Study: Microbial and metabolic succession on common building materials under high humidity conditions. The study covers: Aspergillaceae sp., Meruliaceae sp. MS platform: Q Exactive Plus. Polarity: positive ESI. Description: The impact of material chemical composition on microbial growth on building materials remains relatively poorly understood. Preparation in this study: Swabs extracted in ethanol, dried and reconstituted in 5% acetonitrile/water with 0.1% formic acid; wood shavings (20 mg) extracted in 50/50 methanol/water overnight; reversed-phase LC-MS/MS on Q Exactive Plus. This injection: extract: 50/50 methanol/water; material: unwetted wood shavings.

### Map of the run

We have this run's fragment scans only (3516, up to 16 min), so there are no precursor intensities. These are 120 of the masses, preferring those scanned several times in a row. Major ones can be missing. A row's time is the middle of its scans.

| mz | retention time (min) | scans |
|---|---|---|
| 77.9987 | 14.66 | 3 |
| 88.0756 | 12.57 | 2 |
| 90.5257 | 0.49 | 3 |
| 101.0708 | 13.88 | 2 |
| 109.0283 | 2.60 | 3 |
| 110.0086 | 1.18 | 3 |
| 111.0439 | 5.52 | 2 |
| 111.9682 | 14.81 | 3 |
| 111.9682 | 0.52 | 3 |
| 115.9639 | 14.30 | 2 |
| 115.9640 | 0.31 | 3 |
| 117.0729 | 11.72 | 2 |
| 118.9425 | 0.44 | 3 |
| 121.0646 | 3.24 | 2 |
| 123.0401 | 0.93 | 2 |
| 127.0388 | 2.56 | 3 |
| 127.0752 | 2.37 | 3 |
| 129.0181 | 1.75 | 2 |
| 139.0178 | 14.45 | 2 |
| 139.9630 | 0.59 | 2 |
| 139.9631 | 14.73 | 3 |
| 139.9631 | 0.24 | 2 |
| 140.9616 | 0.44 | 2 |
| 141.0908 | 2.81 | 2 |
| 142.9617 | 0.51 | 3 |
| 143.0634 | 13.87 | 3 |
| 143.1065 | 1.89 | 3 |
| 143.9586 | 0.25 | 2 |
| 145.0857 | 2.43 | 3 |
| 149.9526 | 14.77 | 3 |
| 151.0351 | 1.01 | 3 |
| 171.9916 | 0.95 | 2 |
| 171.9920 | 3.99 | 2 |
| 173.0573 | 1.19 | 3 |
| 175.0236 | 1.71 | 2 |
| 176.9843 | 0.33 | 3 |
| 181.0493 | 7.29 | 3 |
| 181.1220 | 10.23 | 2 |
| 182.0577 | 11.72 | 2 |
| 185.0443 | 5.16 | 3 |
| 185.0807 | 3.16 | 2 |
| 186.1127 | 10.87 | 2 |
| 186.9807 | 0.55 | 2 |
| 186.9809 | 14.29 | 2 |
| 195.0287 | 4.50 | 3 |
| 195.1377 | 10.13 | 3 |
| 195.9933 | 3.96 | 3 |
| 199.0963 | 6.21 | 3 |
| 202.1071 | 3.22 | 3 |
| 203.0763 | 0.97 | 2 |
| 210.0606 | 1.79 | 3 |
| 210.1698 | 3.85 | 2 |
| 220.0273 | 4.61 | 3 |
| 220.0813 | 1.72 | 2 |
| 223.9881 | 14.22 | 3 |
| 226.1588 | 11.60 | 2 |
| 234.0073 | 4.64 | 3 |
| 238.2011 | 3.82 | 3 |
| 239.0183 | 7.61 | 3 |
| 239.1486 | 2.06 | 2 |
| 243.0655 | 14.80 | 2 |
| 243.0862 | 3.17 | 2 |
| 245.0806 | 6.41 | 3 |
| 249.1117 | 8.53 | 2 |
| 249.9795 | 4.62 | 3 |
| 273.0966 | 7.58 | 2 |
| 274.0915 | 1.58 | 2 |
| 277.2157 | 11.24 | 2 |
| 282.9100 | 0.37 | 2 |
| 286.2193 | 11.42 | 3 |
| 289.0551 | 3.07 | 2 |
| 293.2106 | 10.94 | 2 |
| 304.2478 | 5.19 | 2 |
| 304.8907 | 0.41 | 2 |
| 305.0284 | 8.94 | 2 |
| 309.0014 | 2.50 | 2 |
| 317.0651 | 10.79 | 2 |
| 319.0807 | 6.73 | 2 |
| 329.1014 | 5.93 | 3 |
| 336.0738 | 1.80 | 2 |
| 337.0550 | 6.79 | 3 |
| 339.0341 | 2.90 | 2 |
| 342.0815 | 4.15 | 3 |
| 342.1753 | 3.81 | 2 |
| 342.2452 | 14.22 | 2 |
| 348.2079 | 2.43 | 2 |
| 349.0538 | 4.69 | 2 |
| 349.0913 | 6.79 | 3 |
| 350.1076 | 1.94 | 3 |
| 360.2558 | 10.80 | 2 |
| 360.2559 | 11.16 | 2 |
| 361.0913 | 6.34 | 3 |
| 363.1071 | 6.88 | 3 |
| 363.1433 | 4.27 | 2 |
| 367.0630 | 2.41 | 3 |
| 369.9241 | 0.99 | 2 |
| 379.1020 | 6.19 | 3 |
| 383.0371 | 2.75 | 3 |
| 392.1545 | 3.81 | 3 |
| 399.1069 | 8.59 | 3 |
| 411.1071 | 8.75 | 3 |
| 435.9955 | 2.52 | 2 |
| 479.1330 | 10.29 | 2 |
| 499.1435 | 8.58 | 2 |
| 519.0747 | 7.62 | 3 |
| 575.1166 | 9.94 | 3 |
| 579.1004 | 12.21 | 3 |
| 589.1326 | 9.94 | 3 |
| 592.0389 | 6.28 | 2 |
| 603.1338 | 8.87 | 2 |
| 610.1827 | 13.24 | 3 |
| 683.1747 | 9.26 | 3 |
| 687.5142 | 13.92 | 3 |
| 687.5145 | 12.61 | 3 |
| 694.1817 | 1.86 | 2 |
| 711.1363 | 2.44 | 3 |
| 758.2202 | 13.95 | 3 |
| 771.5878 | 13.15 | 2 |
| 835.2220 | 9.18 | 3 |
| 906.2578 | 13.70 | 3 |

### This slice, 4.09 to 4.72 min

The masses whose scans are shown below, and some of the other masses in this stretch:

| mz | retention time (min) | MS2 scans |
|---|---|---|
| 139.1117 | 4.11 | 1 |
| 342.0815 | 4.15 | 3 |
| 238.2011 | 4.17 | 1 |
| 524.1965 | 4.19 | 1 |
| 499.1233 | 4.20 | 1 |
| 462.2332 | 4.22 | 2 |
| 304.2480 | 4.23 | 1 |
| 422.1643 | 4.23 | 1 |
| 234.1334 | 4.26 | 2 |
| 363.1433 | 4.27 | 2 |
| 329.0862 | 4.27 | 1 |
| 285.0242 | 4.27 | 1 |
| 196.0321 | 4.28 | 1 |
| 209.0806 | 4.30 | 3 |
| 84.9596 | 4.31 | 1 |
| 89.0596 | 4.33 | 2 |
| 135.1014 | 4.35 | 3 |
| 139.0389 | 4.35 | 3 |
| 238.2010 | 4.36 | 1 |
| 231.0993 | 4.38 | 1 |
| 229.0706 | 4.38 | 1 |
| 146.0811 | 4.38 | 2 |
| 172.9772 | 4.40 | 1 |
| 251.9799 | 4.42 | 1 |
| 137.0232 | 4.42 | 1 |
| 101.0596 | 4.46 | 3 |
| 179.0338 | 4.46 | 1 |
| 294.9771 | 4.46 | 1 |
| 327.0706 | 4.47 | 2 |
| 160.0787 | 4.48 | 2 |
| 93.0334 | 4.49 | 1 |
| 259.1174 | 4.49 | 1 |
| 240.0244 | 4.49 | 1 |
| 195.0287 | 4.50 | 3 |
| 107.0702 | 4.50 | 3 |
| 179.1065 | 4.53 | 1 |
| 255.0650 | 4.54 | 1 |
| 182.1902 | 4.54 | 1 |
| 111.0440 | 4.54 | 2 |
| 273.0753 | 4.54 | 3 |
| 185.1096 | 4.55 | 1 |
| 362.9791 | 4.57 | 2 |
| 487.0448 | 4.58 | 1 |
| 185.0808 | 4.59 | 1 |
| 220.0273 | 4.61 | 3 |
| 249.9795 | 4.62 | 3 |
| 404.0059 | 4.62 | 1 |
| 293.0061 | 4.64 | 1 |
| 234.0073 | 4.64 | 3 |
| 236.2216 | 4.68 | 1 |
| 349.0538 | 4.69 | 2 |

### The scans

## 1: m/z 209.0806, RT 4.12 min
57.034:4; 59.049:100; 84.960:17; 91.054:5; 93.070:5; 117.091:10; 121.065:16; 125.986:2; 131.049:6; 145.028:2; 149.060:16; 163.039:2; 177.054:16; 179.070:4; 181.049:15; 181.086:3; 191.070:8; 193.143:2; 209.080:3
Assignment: The ion is C11H13O4+. (p = 1.00).
Fragment ions: 59.049 = C3H7O+; 91.054 = C7H7+; 93.070 = C7H9+; 121.065 = C8H9O+; 131.049 = C9H7O+; 149.060 = C9H9O2+; 177.054 = C10H9O3+; 179.070 = C10H11O3+; 181.049 = C9H9O4+; 191.070 = C11H11O3+; 209.080 = precursor

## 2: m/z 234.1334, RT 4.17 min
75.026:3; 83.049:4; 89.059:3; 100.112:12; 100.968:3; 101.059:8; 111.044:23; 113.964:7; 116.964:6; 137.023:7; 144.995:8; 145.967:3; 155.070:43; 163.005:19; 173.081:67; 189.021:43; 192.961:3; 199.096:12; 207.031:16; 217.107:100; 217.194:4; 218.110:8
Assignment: Tentatively Lactone G (AA-DEG), O=C1CCCCC(=O)OCCOCCO1 (C10H16O5, [M+NH4]+). (p = 0.53).
Fragment ions: 101.059 = C5H9O2+; 111.044 = C6H7O2+; 155.070 = C8H11O3+; 173.081 = C8H13O4+; 199.096 = C10H15O4+; 217.107 = C10H17O5+
Ranked candidates for C10H16O5 [M+NH4]+: Lactone G (AA-DEG), O=C1CCCCC(=O)OCCOCCO1 (0.53); something else (0.47)

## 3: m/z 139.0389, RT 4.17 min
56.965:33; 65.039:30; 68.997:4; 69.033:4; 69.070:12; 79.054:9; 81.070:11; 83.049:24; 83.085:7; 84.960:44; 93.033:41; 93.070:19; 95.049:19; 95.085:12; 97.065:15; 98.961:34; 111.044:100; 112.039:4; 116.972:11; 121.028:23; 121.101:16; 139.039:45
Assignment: The ion is C7H7O3+. (p = 1.00).
Fragment ions: 65.039 = C5H5+; 83.049 = C5H7O+; 93.033 = C6H5O+; 95.049 = C6H7O+; 111.044 = C6H7O2+; 121.028 = C7H5O2+; 139.039 = precursor

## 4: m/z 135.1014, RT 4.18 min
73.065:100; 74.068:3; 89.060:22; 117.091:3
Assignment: The ion is C6H15O3+. (p = 1.00). Class: Organooxygen compounds.
Fragment ions: 73.065 = C4H9O+; 89.060 = C4H9O2+

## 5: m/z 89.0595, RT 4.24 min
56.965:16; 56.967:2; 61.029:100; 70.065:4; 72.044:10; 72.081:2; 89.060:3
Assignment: The ion is C4H9O2+. Possibly formed in the source. (p = 0.98).
Fragment ions: 61.029 = C2H5O2+; 89.060 = precursor

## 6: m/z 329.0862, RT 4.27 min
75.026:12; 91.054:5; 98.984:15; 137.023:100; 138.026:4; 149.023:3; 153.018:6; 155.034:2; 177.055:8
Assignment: Tentative composition C14H17O9+. (p = 0.64).
Fragment ions: 91.054 = C7H7+; 137.023 = C7H5O3+; 153.018 = C7H5O4+; 177.055 = C10H9O3+
Ranked candidates for C14H16O9 [M+H]+: O=C(OC1CC(O)(C(=O)O)CC(O)C1O)c1ccc(O)c(O)c1 (in silico) (0.10); something else (0.90)

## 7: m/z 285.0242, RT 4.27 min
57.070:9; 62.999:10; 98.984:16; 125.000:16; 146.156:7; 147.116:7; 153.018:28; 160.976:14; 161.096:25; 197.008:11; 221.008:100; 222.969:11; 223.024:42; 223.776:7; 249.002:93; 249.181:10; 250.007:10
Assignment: Tentative composition C11H9O9+. (p = 0.54).
Fragment ions: 153.018 = C7H5O4+; 197.008 = C8H5O6+; 223.024 = C10H7O6+

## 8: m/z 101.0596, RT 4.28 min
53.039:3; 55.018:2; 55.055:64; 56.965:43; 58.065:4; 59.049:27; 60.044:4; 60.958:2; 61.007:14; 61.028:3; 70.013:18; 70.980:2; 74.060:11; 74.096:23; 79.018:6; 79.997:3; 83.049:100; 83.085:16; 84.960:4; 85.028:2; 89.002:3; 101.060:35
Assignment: Likely formula C5H8O2 ([M+H]+, ion C5H9O2+). (p = 0.97).
Fragment ions: 55.055 = C4H7+; 59.049 = C3H7O+; 83.049 = C5H7O+; 101.060 = precursor
Ranked candidates for C5H8O2 [M+H]+: Acetylacetone, CC(=O)CC(C)=O (0.35); 4-Oxopentanal, CC(=O)CCC=O (0.10); Glutaraldehyde, O=CCCCC=O (0.09); something else (0.46)

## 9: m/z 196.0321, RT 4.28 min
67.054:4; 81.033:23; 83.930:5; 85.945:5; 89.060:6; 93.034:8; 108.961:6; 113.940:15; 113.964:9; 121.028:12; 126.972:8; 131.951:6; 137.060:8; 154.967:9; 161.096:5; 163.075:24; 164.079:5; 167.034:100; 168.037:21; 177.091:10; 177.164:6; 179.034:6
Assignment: Likely formula C9H6O5 ([M+H]+, ion C9H7O5+). What was isolated is the M+1 isotope of that ion. (p = 0.77)

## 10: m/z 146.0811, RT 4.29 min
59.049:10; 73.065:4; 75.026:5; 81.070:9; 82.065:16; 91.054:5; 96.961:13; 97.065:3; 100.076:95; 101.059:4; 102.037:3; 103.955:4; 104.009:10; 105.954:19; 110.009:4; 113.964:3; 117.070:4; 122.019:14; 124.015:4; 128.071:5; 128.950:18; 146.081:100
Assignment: Likely formula C6H11NO3 ([M+H]+, ion C6H12NO3+). (p = 0.93). Class: Carboxylic acids and derivatives.
Fragment ions: 59.049 = C3H7O+; 82.065 = C5H8N+; 100.076 = C5H10NO+; 101.059 = C5H9O2+; 128.071 = C6H10NO2+; 146.081 = precursor

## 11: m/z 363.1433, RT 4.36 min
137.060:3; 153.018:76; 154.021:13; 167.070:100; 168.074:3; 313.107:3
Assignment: Likely formula C19H22O7 ([M+H]+, ion C19H23O7+). (p = 0.79).
Fragment ions: 153.018 = C7H5O4+; 167.070 = C9H11O3+

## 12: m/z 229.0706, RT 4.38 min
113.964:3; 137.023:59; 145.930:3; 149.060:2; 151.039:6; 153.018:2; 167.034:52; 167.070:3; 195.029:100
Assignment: Formula C10H12O6 ([M+H]+), rings plus double bonds: 5. No structure assigned.
Fragment ions: 137.023 = C7H5O3+; 151.039 = C8H7O3+; 167.034 = C8H7O4+; 195.029 = C9H7O5+

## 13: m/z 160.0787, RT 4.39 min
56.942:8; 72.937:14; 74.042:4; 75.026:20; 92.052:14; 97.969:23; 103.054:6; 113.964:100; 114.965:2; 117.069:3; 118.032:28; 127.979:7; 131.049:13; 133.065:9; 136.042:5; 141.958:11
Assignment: Losses from the precursor: C3H6 to 118.032.

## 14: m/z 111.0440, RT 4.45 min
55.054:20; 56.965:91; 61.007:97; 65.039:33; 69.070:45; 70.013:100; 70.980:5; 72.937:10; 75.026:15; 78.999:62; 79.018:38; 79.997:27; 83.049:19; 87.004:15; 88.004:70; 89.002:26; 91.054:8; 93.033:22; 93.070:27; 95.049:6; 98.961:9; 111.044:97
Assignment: Likely formula C6H6O2 ([M+H]+, ion C6H7O2+). Much of the strong signal is not assigned to this ion.

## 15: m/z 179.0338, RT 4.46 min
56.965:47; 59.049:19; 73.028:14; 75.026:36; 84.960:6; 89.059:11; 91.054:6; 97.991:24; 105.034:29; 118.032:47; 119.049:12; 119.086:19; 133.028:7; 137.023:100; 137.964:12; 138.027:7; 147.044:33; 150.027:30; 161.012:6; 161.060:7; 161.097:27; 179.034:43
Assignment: Likely formula C9H6O4 ([M+H]+, ion C9H7O4+).

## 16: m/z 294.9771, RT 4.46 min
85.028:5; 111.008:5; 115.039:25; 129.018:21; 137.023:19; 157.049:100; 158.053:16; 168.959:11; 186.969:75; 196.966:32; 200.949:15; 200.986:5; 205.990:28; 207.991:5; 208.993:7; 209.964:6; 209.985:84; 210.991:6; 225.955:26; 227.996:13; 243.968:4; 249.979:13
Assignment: Small ions: 111.008 C5H3O3+, 85.028 C4H5O2+.

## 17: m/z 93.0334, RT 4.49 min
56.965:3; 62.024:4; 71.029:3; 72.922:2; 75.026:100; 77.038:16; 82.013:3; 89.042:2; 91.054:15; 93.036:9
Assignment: Comes out with scan 14, and together they fit one molecule, C6H6O2, as [M+H]+ there and [M+H-H2O]+ here. So this ion is probably C6H5O+.

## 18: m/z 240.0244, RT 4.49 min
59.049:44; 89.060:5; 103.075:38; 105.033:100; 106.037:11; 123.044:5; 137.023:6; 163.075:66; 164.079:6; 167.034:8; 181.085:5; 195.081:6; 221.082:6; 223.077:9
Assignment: No annotation.

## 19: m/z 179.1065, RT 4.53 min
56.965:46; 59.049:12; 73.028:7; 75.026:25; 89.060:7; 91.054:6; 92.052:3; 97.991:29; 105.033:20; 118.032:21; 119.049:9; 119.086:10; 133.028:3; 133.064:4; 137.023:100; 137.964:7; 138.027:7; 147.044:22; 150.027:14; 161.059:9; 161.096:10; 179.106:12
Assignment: Likely formula C11H14O2 ([M+H]+, ion C11H15O2+). Much of the strong signal is not assigned to this ion.

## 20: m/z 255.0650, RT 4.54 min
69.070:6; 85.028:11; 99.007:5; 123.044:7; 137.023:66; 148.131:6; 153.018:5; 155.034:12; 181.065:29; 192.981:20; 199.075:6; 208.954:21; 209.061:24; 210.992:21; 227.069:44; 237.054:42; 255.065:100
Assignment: The ion is C15H11O4+. (p = 1.00).
Fragment ions: 85.028 = C4H5O2+; 99.007 = C4H3O3+; 123.044 = C7H7O2+; 137.023 = C7H5O3+; 153.018 = C7H5O4+; 155.034 = C7H7O4+; 181.065 = C13H9O+; 199.075 = C13H11O2+; 227.069 = C14H11O3+; 237.054 = C15H9O3+; 255.065 = precursor

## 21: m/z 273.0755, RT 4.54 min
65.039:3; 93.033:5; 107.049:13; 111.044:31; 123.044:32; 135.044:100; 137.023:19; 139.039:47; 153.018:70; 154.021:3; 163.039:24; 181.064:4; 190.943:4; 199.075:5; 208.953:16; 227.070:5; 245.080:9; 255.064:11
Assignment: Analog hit: Dihydrodaidzein | O=C1c2ccc(O)cc2OCC1c1ccc(O)cc1 | [M+H]+ | delta +15.9949 | +O. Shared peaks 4, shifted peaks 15. Ion C15H13O5+, neutral C15H12O5. Suggests an extra oxygen (hydroxylated or oxidized form). The formula is firmer than the structure.
Fragment ions: 93.033 = C6H5O+; 107.049 = C7H7O+; 111.044 = C6H7O2+; 123.044 = C7H7O2+; 135.044 = C8H7O2+; 137.023 = C7H5O3+; 139.039 = C7H7O3+; 153.018 = C7H5O4+; 163.039 = C9H7O3+; 181.064 = C13H9O+; 199.075 = C13H11O2+; 227.070 = C14H11O3+; 245.080 = C14H13O4+; 255.064 = C15H11O4+

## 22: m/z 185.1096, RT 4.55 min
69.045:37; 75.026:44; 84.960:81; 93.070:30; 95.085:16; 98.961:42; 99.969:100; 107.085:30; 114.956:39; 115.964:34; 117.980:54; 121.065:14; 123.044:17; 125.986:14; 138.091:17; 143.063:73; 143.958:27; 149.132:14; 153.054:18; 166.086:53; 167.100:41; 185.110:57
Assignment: Losses from the precursor: H2O to 167.100, HCl to 149.132, C3H6 to 143.063. Small ions: 149.132 C11H17+, 107.085 C8H11+, 95.085 C7H11+, 93.070 C7H9+, 69.045 C3H5N2+.

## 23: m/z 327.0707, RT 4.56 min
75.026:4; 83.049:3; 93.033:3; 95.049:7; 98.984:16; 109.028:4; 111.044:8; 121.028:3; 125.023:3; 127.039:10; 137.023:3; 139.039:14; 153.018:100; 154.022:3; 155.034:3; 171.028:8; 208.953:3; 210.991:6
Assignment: Likely formula C14H14O9 ([M+H]+, ion C14H15O9+). (p = 0.93).
Fragment ions: 95.049 = C6H7O+; 109.028 = C6H5O2+; 111.044 = C6H7O2+; 127.039 = C6H7O3+; 139.039 = C7H7O3+; 153.018 = C7H5O4+; 171.028 = C7H7O5+

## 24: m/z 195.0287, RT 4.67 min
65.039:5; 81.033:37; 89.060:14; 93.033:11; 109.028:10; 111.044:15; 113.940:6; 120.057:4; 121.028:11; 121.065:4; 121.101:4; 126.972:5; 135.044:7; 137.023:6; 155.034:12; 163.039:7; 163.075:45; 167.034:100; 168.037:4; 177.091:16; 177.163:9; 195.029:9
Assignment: Likely formula C9H6O5 ([M+H]+, ion C9H7O5+). (p = 0.82).
Fragment ions: 65.039 = C5H5+; 81.033 = C5H5O+; 93.033 = C6H5O+; 109.028 = C6H5O2+; 111.044 = C6H7O2+; 121.028 = C7H5O2+; 137.023 = C7H5O3+; 167.034 = C8H7O4+; 195.029 = precursor

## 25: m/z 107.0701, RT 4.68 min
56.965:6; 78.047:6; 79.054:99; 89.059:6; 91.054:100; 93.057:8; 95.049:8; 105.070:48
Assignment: The ion is C4H11O3+. A better scan would help confirm this. Much of the strong signal is not assigned to this ion.

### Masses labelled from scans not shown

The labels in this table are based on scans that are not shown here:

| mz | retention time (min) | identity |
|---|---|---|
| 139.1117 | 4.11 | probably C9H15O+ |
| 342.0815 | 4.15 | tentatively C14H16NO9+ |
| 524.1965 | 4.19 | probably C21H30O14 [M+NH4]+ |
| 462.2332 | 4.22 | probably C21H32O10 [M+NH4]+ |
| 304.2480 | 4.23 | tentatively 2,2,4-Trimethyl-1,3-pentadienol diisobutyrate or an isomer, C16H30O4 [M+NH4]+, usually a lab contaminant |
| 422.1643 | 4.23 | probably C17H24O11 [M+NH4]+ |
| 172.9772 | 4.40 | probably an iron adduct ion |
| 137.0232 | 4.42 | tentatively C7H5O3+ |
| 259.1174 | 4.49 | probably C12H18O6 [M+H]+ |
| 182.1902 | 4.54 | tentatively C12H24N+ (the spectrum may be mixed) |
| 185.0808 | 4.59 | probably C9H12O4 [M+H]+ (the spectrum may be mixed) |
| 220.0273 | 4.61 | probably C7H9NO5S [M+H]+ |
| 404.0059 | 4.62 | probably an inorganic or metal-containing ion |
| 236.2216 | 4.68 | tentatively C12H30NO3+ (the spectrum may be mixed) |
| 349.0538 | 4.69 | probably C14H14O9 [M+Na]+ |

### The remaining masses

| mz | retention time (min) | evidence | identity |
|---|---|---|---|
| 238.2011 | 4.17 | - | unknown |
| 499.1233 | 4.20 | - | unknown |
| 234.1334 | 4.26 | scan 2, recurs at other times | tentatively Lactone G (AA-DEG), C10H16O5 [M+NH4]+, usually a lab contaminant (perhaps background, or a peak's tail) |
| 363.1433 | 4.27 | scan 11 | probably C19H22O7 [M+H]+ |
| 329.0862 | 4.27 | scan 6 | tentatively C14H17O9+ |
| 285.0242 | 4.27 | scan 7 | tentatively C11H9O9+ |
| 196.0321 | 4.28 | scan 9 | perhaps an isotope peak of C9H7O5+ |
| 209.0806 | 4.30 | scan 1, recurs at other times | C11H13O4+ (perhaps background, or a peak's tail) |
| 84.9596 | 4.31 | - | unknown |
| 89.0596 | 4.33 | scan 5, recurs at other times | C4H9O2+ (perhaps background, or a peak's tail) |
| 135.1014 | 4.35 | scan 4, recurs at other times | C6H15O3+ (perhaps background, or a peak's tail) |
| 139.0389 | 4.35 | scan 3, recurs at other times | C7H7O3+ (perhaps background, or a peak's tail) |
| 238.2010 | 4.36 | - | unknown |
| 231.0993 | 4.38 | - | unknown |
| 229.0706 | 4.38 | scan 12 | probably C10H12O6 [M+H]+ |
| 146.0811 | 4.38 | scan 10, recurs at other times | probably C6H11NO3 [M+H]+ (perhaps background, or a peak's tail) |
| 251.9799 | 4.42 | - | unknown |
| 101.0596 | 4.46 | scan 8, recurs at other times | probably C5H8O2 [M+H]+ (perhaps background, or a peak's tail) |
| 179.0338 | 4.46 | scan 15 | probably C9H6O4 [M+H]+ |
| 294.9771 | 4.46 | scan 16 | unknown |
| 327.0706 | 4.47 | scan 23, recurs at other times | probably C14H14O9 [M+H]+ (perhaps background, or a peak's tail) |
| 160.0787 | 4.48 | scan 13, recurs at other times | unknown (perhaps background, or a peak's tail) |
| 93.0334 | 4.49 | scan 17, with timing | probably [M+H-H2O]+ of the molecule that gives 111.0440 (C6H6O2) |
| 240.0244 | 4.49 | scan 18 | unknown |
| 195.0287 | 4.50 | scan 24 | probably C9H6O5 [M+H]+ |
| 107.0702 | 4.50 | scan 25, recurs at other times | probably C4H11O3+ (the spectrum may be mixed) (perhaps background, or a peak's tail) |
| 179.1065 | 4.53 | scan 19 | probably C11H14O2 [M+H]+ (the spectrum may be mixed) |
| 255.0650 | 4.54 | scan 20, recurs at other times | C15H11O4+ (perhaps background, or a peak's tail) |
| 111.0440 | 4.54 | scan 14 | probably C6H6O2 [M+H]+ (the spectrum may be mixed) |
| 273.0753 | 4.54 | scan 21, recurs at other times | probably C15H12O5 [M+H]+ (perhaps background, or a peak's tail) |
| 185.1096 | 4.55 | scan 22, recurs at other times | unknown (perhaps background, or a peak's tail) |
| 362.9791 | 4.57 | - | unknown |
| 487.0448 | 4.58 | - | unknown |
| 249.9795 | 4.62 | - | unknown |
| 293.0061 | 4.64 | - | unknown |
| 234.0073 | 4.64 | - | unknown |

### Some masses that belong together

- At 4.54 min, 2 masses probably come from one molecule, C6H6O2: 111.0440 [M+H]+ and 93.0334 [M+H-H2O]+.